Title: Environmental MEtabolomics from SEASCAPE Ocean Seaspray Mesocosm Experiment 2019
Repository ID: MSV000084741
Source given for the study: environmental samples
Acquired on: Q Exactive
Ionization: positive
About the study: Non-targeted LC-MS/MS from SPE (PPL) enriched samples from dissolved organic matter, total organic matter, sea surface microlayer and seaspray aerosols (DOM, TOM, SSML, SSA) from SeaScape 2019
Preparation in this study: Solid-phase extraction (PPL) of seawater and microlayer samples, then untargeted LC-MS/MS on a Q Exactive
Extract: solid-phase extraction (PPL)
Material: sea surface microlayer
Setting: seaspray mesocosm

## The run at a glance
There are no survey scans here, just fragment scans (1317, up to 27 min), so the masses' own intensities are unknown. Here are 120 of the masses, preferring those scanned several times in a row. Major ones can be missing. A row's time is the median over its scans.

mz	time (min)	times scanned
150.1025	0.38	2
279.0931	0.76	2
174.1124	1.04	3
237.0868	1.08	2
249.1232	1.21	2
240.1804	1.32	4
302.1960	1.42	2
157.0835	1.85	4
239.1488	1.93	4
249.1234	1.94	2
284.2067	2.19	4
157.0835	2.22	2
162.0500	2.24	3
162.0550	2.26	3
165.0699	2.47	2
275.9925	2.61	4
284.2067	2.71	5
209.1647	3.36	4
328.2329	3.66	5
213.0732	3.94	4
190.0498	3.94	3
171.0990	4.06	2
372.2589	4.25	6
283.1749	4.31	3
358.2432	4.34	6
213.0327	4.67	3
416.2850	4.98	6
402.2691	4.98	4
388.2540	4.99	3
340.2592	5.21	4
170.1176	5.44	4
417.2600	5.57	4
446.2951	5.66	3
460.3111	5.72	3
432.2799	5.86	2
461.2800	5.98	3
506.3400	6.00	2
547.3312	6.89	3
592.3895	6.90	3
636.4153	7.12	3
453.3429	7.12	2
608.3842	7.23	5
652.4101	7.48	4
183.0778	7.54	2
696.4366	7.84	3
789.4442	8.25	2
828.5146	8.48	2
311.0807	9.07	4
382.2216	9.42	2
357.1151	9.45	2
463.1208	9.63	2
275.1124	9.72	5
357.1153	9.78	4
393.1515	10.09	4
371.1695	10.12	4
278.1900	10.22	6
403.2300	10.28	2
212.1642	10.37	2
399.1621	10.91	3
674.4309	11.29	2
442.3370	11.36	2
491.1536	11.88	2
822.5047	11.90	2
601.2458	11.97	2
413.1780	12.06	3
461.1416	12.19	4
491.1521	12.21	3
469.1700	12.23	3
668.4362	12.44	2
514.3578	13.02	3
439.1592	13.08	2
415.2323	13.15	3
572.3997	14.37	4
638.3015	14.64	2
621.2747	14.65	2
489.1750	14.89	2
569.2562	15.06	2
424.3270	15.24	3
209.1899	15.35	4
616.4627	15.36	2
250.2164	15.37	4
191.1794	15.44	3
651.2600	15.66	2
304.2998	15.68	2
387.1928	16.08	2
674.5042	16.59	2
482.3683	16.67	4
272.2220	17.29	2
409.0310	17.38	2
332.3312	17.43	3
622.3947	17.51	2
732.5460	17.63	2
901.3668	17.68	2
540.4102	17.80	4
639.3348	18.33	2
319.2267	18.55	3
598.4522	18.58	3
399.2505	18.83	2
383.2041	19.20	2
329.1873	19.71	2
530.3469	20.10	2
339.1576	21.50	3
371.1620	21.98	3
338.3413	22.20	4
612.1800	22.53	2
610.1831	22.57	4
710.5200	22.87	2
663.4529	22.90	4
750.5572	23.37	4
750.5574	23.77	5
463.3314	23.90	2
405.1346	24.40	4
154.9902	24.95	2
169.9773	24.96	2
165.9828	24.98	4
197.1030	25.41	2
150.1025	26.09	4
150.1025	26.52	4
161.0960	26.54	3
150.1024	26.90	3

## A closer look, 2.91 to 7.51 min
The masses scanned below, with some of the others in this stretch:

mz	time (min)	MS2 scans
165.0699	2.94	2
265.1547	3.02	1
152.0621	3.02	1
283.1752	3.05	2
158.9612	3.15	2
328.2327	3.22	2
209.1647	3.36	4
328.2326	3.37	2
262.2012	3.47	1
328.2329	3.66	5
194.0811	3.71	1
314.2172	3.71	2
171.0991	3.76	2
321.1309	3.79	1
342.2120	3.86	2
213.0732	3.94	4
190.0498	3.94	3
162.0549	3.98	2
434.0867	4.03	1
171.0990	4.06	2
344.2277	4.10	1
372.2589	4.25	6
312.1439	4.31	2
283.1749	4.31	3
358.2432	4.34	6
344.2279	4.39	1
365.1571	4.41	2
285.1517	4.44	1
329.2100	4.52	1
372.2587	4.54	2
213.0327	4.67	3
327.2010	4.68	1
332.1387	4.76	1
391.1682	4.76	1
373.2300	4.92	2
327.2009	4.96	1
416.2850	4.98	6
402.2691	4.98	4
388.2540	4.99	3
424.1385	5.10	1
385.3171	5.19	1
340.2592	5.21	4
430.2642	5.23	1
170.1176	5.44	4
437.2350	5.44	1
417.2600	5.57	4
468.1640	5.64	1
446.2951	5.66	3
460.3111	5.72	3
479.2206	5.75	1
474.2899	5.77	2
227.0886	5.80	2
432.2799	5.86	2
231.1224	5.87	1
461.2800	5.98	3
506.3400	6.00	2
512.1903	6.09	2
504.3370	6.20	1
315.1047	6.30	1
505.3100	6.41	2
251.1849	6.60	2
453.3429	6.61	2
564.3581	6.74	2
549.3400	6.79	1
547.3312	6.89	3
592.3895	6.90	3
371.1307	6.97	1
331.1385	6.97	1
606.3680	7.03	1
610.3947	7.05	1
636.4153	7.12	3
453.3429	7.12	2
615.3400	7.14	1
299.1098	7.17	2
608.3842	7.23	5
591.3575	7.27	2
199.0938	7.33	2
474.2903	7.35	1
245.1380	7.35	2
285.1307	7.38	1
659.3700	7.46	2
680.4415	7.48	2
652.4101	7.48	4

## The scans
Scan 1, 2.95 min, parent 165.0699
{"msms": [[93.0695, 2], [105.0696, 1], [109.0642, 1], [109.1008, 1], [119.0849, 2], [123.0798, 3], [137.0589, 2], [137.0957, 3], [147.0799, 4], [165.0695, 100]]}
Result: Formula: undetermined. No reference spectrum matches.

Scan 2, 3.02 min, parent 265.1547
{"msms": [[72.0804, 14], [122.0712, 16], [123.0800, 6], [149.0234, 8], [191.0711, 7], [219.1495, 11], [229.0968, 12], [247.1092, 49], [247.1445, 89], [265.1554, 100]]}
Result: Composition C14H21N2O3+; not identified further. Confidence 1.00.
Candidates for C14H20N2O3 [M+H]+, with the chance of each:
- CC(C)C(NC(=O)CNCc1ccccc1)C(=O)O 5%
- Phenylalanylvaline, CC(C)C(NC(=O)C(N)Cc1ccccc1)C(=O)O 4%
- Valylphenylalanine, CC(C)C(N)C(=O)NC(Cc1ccccc1)C(=O)O 4%
- none of these 87%
Peak formulas, by exact mass:
- 72.0804 = C4H10N+
- 123.0800 = C8H11O+
- 149.0234 = C8H5O3+
- 219.1495 = C13H19N2O+ loss of CH2O2
- 247.1445 = C14H19N2O2+ loss of H2O
- 265.1554 = C14H21N2O3+ precursor

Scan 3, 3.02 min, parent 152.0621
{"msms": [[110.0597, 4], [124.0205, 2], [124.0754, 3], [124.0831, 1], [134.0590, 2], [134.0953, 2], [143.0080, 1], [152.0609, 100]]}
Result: Formula: undetermined. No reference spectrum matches.

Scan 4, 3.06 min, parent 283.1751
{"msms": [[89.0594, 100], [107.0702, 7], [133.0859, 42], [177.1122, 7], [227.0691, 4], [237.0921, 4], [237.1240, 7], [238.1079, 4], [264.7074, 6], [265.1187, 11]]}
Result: Ion formula probably C12H27O7+. A better scan would help confirm this. Confidence 0.78.
Candidates for C12H26O7 [M+H]+, with the chance of each:
- Hexaethylene glycol, OCCOCCOCCOCCOCCOCCO 31%
- none of these 69%
Peak formulas, by exact mass:
- 89.0594 = C4H9O2+
- 107.0702 = C4H11O3+
- 133.0859 = C6H13O3+
- 177.1122 = C8H17O4+

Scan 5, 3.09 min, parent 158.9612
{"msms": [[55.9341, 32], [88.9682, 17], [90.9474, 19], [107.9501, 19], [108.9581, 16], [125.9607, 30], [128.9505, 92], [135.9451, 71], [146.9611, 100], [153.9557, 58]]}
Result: Reads as inorganic or metal-containing ion. Confidence 0.80.

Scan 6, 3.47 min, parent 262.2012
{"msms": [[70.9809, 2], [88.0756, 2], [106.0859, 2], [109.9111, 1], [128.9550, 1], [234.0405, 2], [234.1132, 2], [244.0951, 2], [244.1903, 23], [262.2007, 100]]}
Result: Ion C13H28NO4+, likely [M+H]+ of C13H27NO4; structure open. Confidence 0.88.
Candidates for C13H27NO4 [M+H]+, with the chance of each:
- 2-heptyl-2-(hydroxymethyl)piperidine-3,4,5-triol, CCCCCCCC1(CO)NCC(O)C(O)C1O 14%
- CCCCC(O)CCCC(=O)N(CCO)CCO (in silico) 10%
- CCCCCCCC(O)C1NC(CO)C(O)C1O 8%
- none of these 68%
Peak formulas, by exact mass:
- 88.0756 = C4H10NO+
- 106.0859 = C4H12NO2+
- 244.1903 = C13H26NO3+ loss of H2O
- 262.2007 = C13H28NO4+ precursor

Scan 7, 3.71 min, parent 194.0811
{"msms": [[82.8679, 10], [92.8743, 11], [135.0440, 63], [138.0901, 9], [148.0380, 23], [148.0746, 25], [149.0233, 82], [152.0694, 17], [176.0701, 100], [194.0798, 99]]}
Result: Ion C10H12NO3+, likely [M+H]+ of C10H11NO3; structure open. Confidence 0.89.
Candidates for C10H11NO3 [M+H]+, with the chance of each:
- 2-(dimethylcarbamoyl)benzoic acid, CN(C)C(=O)c1ccccc1C(=O)O 10%
- 2-(ethylcarbamoyl)benzoic acid, CCNC(=O)c1ccccc1C(=O)O (in silico) 7%
- none of these 83%
Peak formulas, by exact mass:
- 135.0440 = C8H7O2+ loss of C2H5NO
- 138.0901 = C8H12NO+ loss of C2O2
- 148.0746 = C9H10NO+ loss of CH2O2
- 149.0233 = C8H5O3+ loss of C2H7N
- 152.0694 = C8H10NO2+ loss of C2H2O
- 176.0701 = C10H10NO2+ loss of H2O
- 194.0798 = C10H12NO3+ precursor

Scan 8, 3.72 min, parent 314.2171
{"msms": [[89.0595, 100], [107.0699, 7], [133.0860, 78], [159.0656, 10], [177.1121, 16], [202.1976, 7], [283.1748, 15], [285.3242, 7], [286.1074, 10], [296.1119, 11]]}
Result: Ion C13H32NO7+, likely [M+NH4]+ of C13H28O7; structure open. Confidence 0.81.
Candidates for C13H28O7 [M+NH4]+, with the chance of each:
- hexaethylene glycol monomethyl ether, COCCOCCOCCOCCOCCOCCO 46%
- none of these 54%
Peak formulas, by exact mass:
- 89.0595 = C4H9O2+
- 107.0699 = C4H11O3+
- 133.0860 = C6H13O3+
- 159.0656 = C7H11O4+
- 283.1748 = C12H27O7+ loss of CH5N

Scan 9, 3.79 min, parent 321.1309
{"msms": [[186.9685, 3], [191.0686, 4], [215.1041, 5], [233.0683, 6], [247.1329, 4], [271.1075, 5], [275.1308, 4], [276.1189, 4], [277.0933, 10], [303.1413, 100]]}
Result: Composition C12H26KO7+; not identified further. Another ion of the same compound would help confirm this. Much of the strong signal is not assigned to this ion.

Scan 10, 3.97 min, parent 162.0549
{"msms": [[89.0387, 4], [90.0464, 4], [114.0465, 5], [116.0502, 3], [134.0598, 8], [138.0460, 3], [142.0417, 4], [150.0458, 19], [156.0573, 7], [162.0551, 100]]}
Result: Ion formula probably C9H8NO2+.

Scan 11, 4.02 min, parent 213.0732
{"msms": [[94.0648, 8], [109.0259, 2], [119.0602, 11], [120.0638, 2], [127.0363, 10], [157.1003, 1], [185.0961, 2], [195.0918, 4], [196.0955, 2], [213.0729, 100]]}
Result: Fragments with one fitting formula: 119.0602 C7H7N2+, 94.0648 C6H8N+. Formula: undetermined. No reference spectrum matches.

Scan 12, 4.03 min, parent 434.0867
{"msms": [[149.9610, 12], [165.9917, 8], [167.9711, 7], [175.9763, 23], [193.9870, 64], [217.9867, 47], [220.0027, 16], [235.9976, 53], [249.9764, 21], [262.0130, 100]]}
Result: Likely iron adduct ion: FeC16H26O10+. Confidence 0.83.

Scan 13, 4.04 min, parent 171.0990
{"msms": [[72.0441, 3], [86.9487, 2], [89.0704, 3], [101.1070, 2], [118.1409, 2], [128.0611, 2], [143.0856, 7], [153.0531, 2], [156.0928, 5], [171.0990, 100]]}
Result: Fragments with one fitting formula: 101.1070 C5H13N2+. Formula: undetermined. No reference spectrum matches.

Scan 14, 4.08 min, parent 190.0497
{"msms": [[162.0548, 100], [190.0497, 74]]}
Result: Ion C10H8NO3+, likely [M+H]+ of C10H7NO3; structure open. A better scan would help confirm this. Confidence 0.85.
Candidates for C10H7NO3 [M+H]+, with the chance of each:
- Kynurenic acid, O=C(O)c1cc(=O)c2ccccc2[nH]1 39%
- (8-hydroxyquinolin-2-yl) formate, O=COc1ccc2cccc(O)c2n1 9%
- 8-hydroxy-2-methylquinoline-5,6-dione, Cc1ccc2c(n1)C(O)=CC(=O)C2=O 4%
- none of these 48%
Peak formulas, by exact mass:
- 162.0548 = C9H8NO2+ loss of CO
- 190.0497 = C10H8NO3+ precursor

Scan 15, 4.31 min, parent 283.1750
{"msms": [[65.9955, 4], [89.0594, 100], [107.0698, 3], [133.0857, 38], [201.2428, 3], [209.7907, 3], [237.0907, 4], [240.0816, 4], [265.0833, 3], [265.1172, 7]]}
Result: [M+H]+ of C12H26O7; best candidate, uncertain: Hexaethylene glycol, OCCOCCOCCOCCOCCOCCO. Confidence 0.52. Class: Organooxygen compounds. A better scan would help confirm this.
Candidates for C12H26O7 [M+H]+, with the chance of each:
- Hexaethylene glycol, OCCOCCOCCOCCOCCOCCO 52%
- COC(COCCOCCOCCOCCO)OC 3%
- none of these 45%
Peak formulas, by exact mass:
- 89.0594 = C4H9O2+
- 133.0857 = C6H13O3+

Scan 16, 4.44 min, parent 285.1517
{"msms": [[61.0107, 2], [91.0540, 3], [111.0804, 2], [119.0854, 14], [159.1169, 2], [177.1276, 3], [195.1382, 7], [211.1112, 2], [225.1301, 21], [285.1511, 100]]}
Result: Ion formula probably C15H25O3S+. A better scan would help confirm this. Confidence 0.83.
Peak formulas, by exact mass:
- 61.0107 = C2H5S+
- 91.0540 = C7H7+
- 111.0804 = C7H11O+
- 119.0854 = C9H11+
- 159.1169 = C12H15+
- 177.1276 = C12H17O+
- 195.1382 = C12H19O2+ loss of C3H6OS
- 225.1301 = C13H21OS+ loss of C2H4O2
- 285.1511 = C15H25O3S+ precursor

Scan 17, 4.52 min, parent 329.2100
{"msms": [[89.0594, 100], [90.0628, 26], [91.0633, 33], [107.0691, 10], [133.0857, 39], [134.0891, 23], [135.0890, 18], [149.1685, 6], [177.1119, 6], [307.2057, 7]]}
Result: Fragments with one fitting formula: 133.0857 C6H13O3+, 89.0594 C4H9O2+. Possible markers: 133.0857 (polyethylene glycol unit), 89.0594 (polyethylene glycol unit). Formula: undetermined. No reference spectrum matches.

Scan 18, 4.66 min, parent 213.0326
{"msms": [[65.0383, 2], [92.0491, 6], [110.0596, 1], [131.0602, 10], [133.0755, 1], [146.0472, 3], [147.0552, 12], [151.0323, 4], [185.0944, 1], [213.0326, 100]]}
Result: Ion C8H9N2O3S+, likely [M+H]+ of C8H8N2O3S; structure open. Confidence 0.99.
Candidates for C8H8N2O3S [M+H]+, with the chance of each:
- 1-methylbenzimidazole-2-sulfonic acid, Cn1c(S(=O)(=O)O)nc2ccccc21 7%
- 6-methyl-1H-benzimidazole-2-sulfonic acid, Cc1ccc2nc(S(=O)(=O)O)[nH]c2c1 6%
- none of these 87%
Peak formulas, by exact mass:
- 65.0383 = C5H5+
- 92.0491 = C6H6N+
- 110.0596 = C6H8NO+
- 131.0602 = C8H7N2+ loss of H2O3S
- 133.0755 = C8H9N2+ loss of SO3
- 146.0472 = C8H6N2O+•
- 147.0552 = C8H7N2O+ loss of H2O2S
- 151.0323 = C7H7N2S+ loss of CH2O3
- 213.0326 = C8H9N2O3S+ precursor

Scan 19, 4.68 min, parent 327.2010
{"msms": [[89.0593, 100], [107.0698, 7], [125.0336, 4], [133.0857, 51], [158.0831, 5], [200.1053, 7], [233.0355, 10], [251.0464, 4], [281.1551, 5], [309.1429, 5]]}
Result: Likely heptaethylene glycol, OCCOCCOCCOCCOCCOCCOCCO (C14H30O8, [M+H]+). Confidence 0.89. Class: Organooxygen compounds.
Candidates for C14H30O8 [M+H]+, with the chance of each:
- heptaethylene glycol, OCCOCCOCCOCCOCCOCCOCCO 89%
- none of these 11%
Peak formulas, by exact mass:
- 89.0593 = C4H9O2+
- 107.0698 = C4H11O3+
- 133.0857 = C6H13O3+

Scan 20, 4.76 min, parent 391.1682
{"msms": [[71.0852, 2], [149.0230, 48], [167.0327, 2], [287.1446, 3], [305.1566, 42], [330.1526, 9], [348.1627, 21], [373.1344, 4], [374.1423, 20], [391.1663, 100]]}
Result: Ion formula probably C14H28N2NaO9+. Confidence 0.76. Class: Carboxylic acids and derivatives. Another ion of the same compound would help confirm this.
Peak formulas, by exact mass:
- 149.0230 = C8H5O3+
- 287.1446 = C9H23N2O8+
- 305.1566 = C12H26NaO7+ loss of C2H2N2O2
- 330.1526 = C13H25NNaO7+ loss of CH3NO2
- 348.1627 = C13H27NNaO8+ loss of HNCO
- 374.1423 = C14H25NNaO9+ loss of NH3
- 391.1663 = C14H28N2NaO9+ precursor

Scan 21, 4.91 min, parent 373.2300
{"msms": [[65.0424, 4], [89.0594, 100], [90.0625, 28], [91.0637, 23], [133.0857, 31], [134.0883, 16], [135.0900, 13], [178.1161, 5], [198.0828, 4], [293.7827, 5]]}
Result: Fragments with one fitting formula: 133.0857 C6H13O3+, 89.0594 C4H9O2+. Possible markers: 133.0857 (polyethylene glycol unit), 89.0594 (polyethylene glycol unit). Formula: undetermined. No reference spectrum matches.

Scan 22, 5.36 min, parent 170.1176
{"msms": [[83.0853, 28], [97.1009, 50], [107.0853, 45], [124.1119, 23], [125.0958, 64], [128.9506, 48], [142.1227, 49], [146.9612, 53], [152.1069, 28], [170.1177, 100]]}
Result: Composition C9H16NO2+; not identified further. Confidence 1.00.
Candidates for C9H17NO3 [M+H-H2O]+, with the chance of each:
- 9-amino-9-oxononanoic acid, NC(=O)CCCCCCCC(=O)O 10%
- none of these 90%
Peak formulas, by exact mass:
- 83.0853 = C6H11+ loss of C3H5NO2
- 97.1009 = C7H13+ loss of C2H3NO2
- 107.0853 = C8H11+ loss of CH5NO2
- 124.1119 = C8H14N+ loss of CH2O2
- 125.0958 = C8H13O+ loss of CH3NO
- 142.1227 = C8H16NO+ loss of CO
- 152.1069 = C9H14NO+ loss of H2O
- 170.1177 = C9H16NO2+ precursor

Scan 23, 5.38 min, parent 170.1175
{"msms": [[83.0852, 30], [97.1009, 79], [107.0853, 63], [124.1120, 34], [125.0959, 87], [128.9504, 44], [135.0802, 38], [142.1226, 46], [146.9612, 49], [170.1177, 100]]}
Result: Composition C9H16NO2+; not identified further. Confidence 1.00.
Peak formulas, by exact mass:
- 83.0852 = C6H11+ loss of C3H5NO2
- 97.1009 = C7H13+ loss of C2H3NO2
- 107.0853 = C8H11+ loss of CH5NO2
- 124.1120 = C8H14N+ loss of CH2O2
- 125.0959 = C8H13O+ loss of CH3NO
- 135.0802 = C9H11O+ loss of H2O + NH3
- 142.1226 = C8H16NO+ loss of CO
- 170.1177 = C9H16NO2+ precursor

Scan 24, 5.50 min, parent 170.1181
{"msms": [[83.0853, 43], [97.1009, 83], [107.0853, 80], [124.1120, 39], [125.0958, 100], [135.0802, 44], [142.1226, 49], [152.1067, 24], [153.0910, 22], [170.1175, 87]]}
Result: Composition C9H16NO2+; not identified further. Confidence 1.00.
Candidates for C9H17NO3 [M+H-H2O]+, with the chance of each:
- 9-amino-9-oxononanoic acid, NC(=O)CCCCCCCC(=O)O 10%
- none of these 90%
Peak formulas, by exact mass:
- 83.0853 = C6H11+ loss of C3H5NO2
- 97.1009 = C7H13+ loss of C2H3NO2
- 107.0853 = C8H11+ loss of CH5NO2
- 124.1120 = C8H14N+ loss of CH2O2
- 125.0958 = C8H13O+ loss of CH3NO
- 135.0802 = C9H11O+ loss of H2O + NH3
- 142.1226 = C8H16NO+ loss of CO
- 152.1067 = C9H14NO+ loss of H2O
- 153.0910 = C9H13O2+ loss of NH3
- 170.1175 = C9H16NO2+ precursor

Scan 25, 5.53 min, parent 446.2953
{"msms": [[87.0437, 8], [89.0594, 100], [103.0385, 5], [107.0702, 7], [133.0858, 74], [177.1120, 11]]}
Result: Ion C19H44NO10+, likely [M+NH4]+ of C19H40O10; structure open. Confidence 0.97.
Candidates for C19H40O10 [M+NH4]+, with the chance of each:
- CC(O)COCCOCCOCCOCCOCCOCCOCCOCCO 27%
- CC(CO)OCCOCCOCCOCCOCCOCCOCCOCCO (in silico) 9%
- nonaethylene glycol monomethyl ether, COCCOCCOCCOCCOCCOCCOCCOCCOCCO 7%
- OCCCOCCOCCOCCOCCOCCOCCOCCOCCO (in silico) 4%
- none of these 53%
Peak formulas, by exact mass:
- 87.0437 = C4H7O2+
- 89.0594 = C4H9O2+
- 103.0385 = C4H7O3+
- 107.0702 = C4H11O3+
- 133.0858 = C6H13O3+
- 177.1120 = C8H17O4+

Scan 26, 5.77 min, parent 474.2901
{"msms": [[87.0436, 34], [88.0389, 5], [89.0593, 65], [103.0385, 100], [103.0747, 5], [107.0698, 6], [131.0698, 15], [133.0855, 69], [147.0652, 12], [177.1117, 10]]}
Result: Ion C20H44NO11+, likely [M+NH4]+ of C20H40O11; structure open. Confidence 0.97.
Candidates for C20H40O11 [M+NH4]+, with the chance of each:
- CCOC(=O)COCCOCCOCCOCCOCCOCCOCCOCCO (in silico) 19%
- none of these 81%
Peak formulas, by exact mass:
- 87.0436 = C4H7O2+
- 89.0593 = C4H9O2+
- 103.0385 = C4H7O3+
- 103.0747 = C5H11O2+
- 107.0698 = C4H11O3+
- 131.0698 = C6H11O3+
- 133.0855 = C6H13O3+
- 147.0652 = C6H11O4+
- 177.1117 = C8H17O4+

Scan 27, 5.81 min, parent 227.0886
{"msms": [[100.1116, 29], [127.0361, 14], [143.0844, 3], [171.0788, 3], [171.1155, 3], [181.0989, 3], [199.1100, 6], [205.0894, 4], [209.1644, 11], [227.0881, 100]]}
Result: Formula: undetermined. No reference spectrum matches.

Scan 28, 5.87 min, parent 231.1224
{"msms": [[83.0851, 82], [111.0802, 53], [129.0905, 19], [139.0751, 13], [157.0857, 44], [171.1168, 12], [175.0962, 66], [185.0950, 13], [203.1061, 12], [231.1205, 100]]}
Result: Ranked ion formulas (unconfirmed): C11H19O5+, score 0.65. Top candidate: [M+H]+ of C11H18O5. Under C11H19O5+: assigned product ions: 175.0962 C8H15O4+, 157.0857 C8H13O3+, 139.0751 C8H11O2+, 129.0905 C7H13O2+, 111.0802 C7H11O+, 83.0851 C6H11+. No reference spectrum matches.

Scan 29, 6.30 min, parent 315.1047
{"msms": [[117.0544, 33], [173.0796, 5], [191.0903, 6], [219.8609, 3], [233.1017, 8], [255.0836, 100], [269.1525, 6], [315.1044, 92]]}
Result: Ion C12H20NaO8+, likely [M+Na]+ of C12H20O8; structure open. Confidence 0.98. Class: Glycerolipids.
Candidates for C12H20O8 [M+Na]+, with the chance of each:
- [3-(2,3-diacetyloxypropoxy)-2-hydroxypropyl] acetate, CC(=O)OCC(O)COCC(COC(C)=O)OC(C)=O 33%
- CC(=O)OCC(COCC(CO)OC(C)=O)OC(C)=O 16%
- [2-(2,3-diacetyloxypropoxy)-3-hydroxypropyl] acetate, CC(=O)OCC(CO)OCC(COC(C)=O)OC(C)=O 9%
- [3-acetyloxy-2-(2-acetyloxy-1-methoxyethoxy)propyl] acetate, COC(COC(C)=O)OC(COC(C)=O)COC(C)=O 3%
- none of these 39%
Peak formulas, by exact mass:
- 117.0544 = C5H9O3+
- 173.0796 = C8H13O4+
- 191.0903 = C8H15O5+
- 233.1017 = C10H17O6+ loss of C2H3NaO2
- 255.0836 = C10H16NaO6+ loss of C2H4O2
- 315.1044 = C12H20NaO8+ precursor

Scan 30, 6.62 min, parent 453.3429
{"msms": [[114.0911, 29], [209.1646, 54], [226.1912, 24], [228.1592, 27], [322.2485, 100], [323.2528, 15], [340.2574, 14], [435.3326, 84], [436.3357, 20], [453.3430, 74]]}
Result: Composition C24H45N4O4+; not identified further. Confidence 0.98. Class: Lactams.
Peak formulas, by exact mass:
- 114.0911 = C6H12NO+
- 209.1646 = C12H21N2O+
- 226.1912 = C12H24N3O+
- 228.1592 = C12H22NO3+
- 322.2485 = C18H32N3O2+
- 435.3326 = C24H43N4O3+ loss of H2O
- 453.3430 = C24H45N4O4+ precursor

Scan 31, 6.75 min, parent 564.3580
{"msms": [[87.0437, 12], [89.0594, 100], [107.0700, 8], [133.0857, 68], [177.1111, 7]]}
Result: Best structure, with high confidence: dodecaethylene glycol, OCCOCCOCCOCCOCCOCCOCCOCCOCCOCCOCCOCCO (C24H50O13, [M+NH4]+). Confidence 0.95. Class: Organooxygen compounds.
Candidates for C24H50O13 [M+NH4]+, with the chance of each:
- dodecaethylene glycol, OCCOCCOCCOCCOCCOCCOCCOCCOCCOCCOCCOCCO 95%
- none of these 5%
Peak formulas, by exact mass:
- 87.0437 = C4H7O2+
- 89.0594 = C4H9O2+
- 107.0700 = C4H11O3+
- 133.0857 = C6H13O3+
- 177.1111 = C8H17O4+

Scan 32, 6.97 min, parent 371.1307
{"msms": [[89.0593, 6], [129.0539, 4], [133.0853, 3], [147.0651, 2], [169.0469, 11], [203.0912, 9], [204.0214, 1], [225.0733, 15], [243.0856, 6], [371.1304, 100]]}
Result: Ion C15H24NaO9+, likely [M+Na]+ of C15H24O9; structure open. Confidence 0.96.
Candidates for C15H24O9 [M+Na]+, with the chance of each:
- O=C(O)CCCCC(=O)OCC(CO)OC(=O)CCCCC(=O)O 26%
- none of these 74%
Peak formulas, by exact mass:
- 89.0593 = C4H9O2+
- 129.0539 = C6H9O3+
- 133.0853 = C6H13O3+
- 147.0651 = C6H11O4+
- 169.0469 = C6H10NaO4+
- 203.0912 = C9H15O5+
- 225.0733 = C9H14NaO5+
- 243.0856 = C11H15O6+
- 371.1304 = C15H24NaO9+ precursor

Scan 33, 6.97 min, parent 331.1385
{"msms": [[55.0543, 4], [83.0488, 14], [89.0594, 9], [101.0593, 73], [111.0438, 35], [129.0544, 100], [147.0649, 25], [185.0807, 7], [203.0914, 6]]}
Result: Ion formula probably C15H23O8+. Confidence 0.59.
Peak formulas, by exact mass:
- 83.0488 = C5H7O+
- 89.0594 = C4H9O2+
- 101.0593 = C5H9O2+
- 111.0438 = C6H7O2+
- 129.0544 = C6H9O3+
- 147.0649 = C6H11O4+
- 185.0807 = C9H13O4+
- 203.0914 = C9H15O5+

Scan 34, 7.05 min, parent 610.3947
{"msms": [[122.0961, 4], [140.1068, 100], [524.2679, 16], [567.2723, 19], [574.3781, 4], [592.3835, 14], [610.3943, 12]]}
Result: Ion formula probably C33H56NO9+. Confidence 0.58.
Peak formulas, by exact mass:
- 140.1068 = C8H14NO+
- 592.3835 = C33H54NO8+ loss of H2O
- 610.3943 = C33H56NO9+ precursor

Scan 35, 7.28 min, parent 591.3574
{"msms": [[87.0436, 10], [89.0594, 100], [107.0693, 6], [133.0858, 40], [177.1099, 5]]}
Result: Best structure, with high confidence: HO-PEG13-OH, OCCOCCOCCOCCOCCOCCOCCOCCOCCOCCOCCOCCOCCO (C26H54O14, [M+H]+). Confidence 0.95. Class: Organooxygen compounds.
Candidates for C26H54O14 [M+H]+, with the chance of each:
- HO-PEG13-OH, OCCOCCOCCOCCOCCOCCOCCOCCOCCOCCOCCOCCOCCO 95%
- none of these 5%
Peak formulas, by exact mass:
- 87.0436 = C4H7O2+
- 89.0594 = C4H9O2+
- 107.0693 = C4H11O3+
- 133.0858 = C6H13O3+

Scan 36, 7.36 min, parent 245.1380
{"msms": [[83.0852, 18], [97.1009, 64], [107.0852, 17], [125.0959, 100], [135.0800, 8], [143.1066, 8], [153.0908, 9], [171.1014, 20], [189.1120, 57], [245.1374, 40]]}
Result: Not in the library, but it fragments like Diethyl 2-methyl-3-oxosuccinate (CCOC(=O)C(=O)C(C)C(=O)OCC) offset by +42.0470 = +C3H6. That gives C12H20O5 ([M+H]+). The link is tentative.
Peak formulas, by exact mass:
- 83.0852 = C6H11+
- 97.1009 = C7H13+
- 107.0852 = C8H11+
- 125.0959 = C8H13O+
- 135.0800 = C9H11O+
- 153.0908 = C9H13O2+ loss of C3H8O3
- 171.1014 = C9H15O3+ loss of C3H6O2
- 189.1120 = C9H17O4+ loss of C3H4O
- 245.1374 = C12H21O5+ precursor

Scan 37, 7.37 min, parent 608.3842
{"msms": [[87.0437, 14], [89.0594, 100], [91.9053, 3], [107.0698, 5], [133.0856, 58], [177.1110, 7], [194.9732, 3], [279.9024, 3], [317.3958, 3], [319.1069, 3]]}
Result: Comes out with scan 35, and the two masses fit one molecule, C26H54O14, as [M+H]+ there and [M+NH4]+ here. Best structure, with high confidence: HO-PEG13-OH, OCCOCCOCCOCCOCCOCCOCCOCCOCCOCCOCCOCCOCCO (C26H54O14, [M+NH4]+). Confidence 0.95. Class: Organooxygen compounds.
Candidates for C26H54O14 [M+NH4]+, with the chance of each:
- HO-PEG13-OH, OCCOCCOCCOCCOCCOCCOCCOCCOCCOCCOCCOCCOCCO 95%
- none of these 5%
Peak formulas, by exact mass:
- 87.0437 = C4H7O2+
- 89.0594 = C4H9O2+
- 107.0698 = C4H11O3+
- 133.0856 = C6H13O3+
- 177.1110 = C8H17O4+

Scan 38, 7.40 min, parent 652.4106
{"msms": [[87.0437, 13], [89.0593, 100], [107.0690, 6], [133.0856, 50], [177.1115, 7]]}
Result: Level 3: C28H58O15 | [M+NH4]+ | HO-PEG14-OH or isomer | OCCOCCOCCOCCOCCOCCOCCOCCOCCOCCOCCOCCOCCOCCO.
Peak formulas, by exact mass:
- 87.0437 = C4H7O2+
- 89.0593 = C4H9O2+
- 133.0856 = C6H13O3+
- 177.1115 = C8H17O4+

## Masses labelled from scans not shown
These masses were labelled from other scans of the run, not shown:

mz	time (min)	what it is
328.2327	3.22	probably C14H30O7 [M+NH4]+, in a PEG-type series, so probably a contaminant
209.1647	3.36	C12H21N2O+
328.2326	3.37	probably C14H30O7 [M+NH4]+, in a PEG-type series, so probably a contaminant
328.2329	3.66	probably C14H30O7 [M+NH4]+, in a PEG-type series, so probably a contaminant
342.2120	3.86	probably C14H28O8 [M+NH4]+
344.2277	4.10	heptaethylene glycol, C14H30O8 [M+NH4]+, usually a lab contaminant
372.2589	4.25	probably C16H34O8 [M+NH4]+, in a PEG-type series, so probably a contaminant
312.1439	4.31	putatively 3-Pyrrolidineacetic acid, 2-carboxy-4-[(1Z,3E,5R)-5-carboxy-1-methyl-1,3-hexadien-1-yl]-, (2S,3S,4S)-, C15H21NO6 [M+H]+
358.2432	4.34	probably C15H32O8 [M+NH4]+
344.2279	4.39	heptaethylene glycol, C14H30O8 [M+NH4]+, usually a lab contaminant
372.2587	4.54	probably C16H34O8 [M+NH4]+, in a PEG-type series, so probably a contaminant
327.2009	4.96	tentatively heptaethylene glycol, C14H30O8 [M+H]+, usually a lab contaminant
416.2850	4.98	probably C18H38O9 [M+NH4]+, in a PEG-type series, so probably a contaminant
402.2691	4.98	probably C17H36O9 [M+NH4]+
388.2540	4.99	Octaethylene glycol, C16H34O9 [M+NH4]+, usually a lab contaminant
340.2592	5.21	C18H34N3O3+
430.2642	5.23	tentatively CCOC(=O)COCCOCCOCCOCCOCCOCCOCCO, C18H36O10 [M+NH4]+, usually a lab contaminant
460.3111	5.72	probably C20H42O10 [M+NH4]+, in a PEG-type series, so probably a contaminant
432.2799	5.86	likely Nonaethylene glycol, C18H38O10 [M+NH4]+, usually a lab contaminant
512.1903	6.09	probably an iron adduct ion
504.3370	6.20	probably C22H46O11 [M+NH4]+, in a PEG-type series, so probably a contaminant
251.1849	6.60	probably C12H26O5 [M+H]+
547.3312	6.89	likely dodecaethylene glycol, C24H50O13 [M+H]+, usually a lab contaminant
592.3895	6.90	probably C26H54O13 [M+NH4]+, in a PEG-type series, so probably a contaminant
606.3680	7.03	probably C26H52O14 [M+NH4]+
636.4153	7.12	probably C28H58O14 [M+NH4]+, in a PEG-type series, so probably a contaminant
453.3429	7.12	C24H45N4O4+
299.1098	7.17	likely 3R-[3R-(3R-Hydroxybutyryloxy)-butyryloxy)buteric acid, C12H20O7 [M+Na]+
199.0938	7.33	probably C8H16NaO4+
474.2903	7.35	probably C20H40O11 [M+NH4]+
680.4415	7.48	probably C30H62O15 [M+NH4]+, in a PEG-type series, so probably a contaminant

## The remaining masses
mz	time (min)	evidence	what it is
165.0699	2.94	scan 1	unlabelled
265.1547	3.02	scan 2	C14H21N2O3+
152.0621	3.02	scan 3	unlabelled
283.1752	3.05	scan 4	tentatively C12H27O7+
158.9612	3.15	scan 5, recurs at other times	probably an inorganic or metal-containing ion (perhaps background, or a peak's tail)
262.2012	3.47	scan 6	probably C13H27NO4 [M+H]+
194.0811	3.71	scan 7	probably C10H11NO3 [M+H]+
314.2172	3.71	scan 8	probably C13H28O7 [M+NH4]+
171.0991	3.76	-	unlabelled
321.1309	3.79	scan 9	probably C12H26KO7+ (the spectrum may be mixed)
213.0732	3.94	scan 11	unlabelled
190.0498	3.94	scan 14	probably C10H7NO3 [M+H]+
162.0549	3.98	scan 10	tentatively C9H8NO2+
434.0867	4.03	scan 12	probably an iron adduct ion
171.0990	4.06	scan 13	unlabelled
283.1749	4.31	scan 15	tentatively Hexaethylene glycol, C12H26O7 [M+H]+, usually a lab contaminant
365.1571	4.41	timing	probably [M+K]+ of the molecule that gives 344.2279 (heptaethylene glycol), usually a lab contaminant
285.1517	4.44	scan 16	tentatively C15H25O3S+
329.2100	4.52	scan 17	unlabelled
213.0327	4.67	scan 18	probably C8H8N2O3S [M+H]+
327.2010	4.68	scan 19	likely heptaethylene glycol, C14H30O8 [M+H]+, usually a lab contaminant
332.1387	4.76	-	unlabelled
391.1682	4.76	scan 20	tentatively C14H28N2NaO9+
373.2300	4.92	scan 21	unlabelled
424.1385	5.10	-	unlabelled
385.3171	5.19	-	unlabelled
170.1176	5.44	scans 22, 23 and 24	C9H16NO2+
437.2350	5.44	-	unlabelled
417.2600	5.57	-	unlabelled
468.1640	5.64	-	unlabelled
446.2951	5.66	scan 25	probably C19H40O10 [M+NH4]+
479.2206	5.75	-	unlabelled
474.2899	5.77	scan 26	probably C20H40O11 [M+NH4]+
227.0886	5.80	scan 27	unlabelled
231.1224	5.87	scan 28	unlabelled
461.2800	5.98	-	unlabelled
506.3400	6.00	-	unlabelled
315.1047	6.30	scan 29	probably C12H20O8 [M+Na]+
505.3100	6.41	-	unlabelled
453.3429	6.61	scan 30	C24H45N4O4+
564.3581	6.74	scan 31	dodecaethylene glycol, C24H50O13 [M+NH4]+, usually a lab contaminant
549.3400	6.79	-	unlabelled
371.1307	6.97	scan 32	probably C15H24O9 [M+Na]+
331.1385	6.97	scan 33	tentatively C15H23O8+
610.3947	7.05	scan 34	tentatively C33H56NO9+
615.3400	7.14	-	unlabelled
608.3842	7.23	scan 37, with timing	probably [M+NH4]+ of the molecule that gives 591.3575 (HO-PEG13-OH), usually a lab contaminant
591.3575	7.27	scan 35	HO-PEG13-OH, C26H54O14 [M+H]+, usually a lab contaminant
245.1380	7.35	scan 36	probably C12H20O5 [M+H]+
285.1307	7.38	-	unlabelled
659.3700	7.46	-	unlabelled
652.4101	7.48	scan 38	tentatively HO-PEG14-OH or an isomer, C28H58O15 [M+NH4]+, usually a lab contaminant

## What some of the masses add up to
- At 4.39 min, 2 masses probably come from one molecule, heptaethylene glycol (C14H30O8), usually a lab contaminant: 344.2279 [M+NH4]+ and 365.1571 [M+K]+.
- At 7.27 min, 2 masses probably come from one molecule, HO-PEG13-OH (C26H54O14), usually a lab contaminant: 591.3575 [M+H]+ and 608.3842 [M+NH4]+.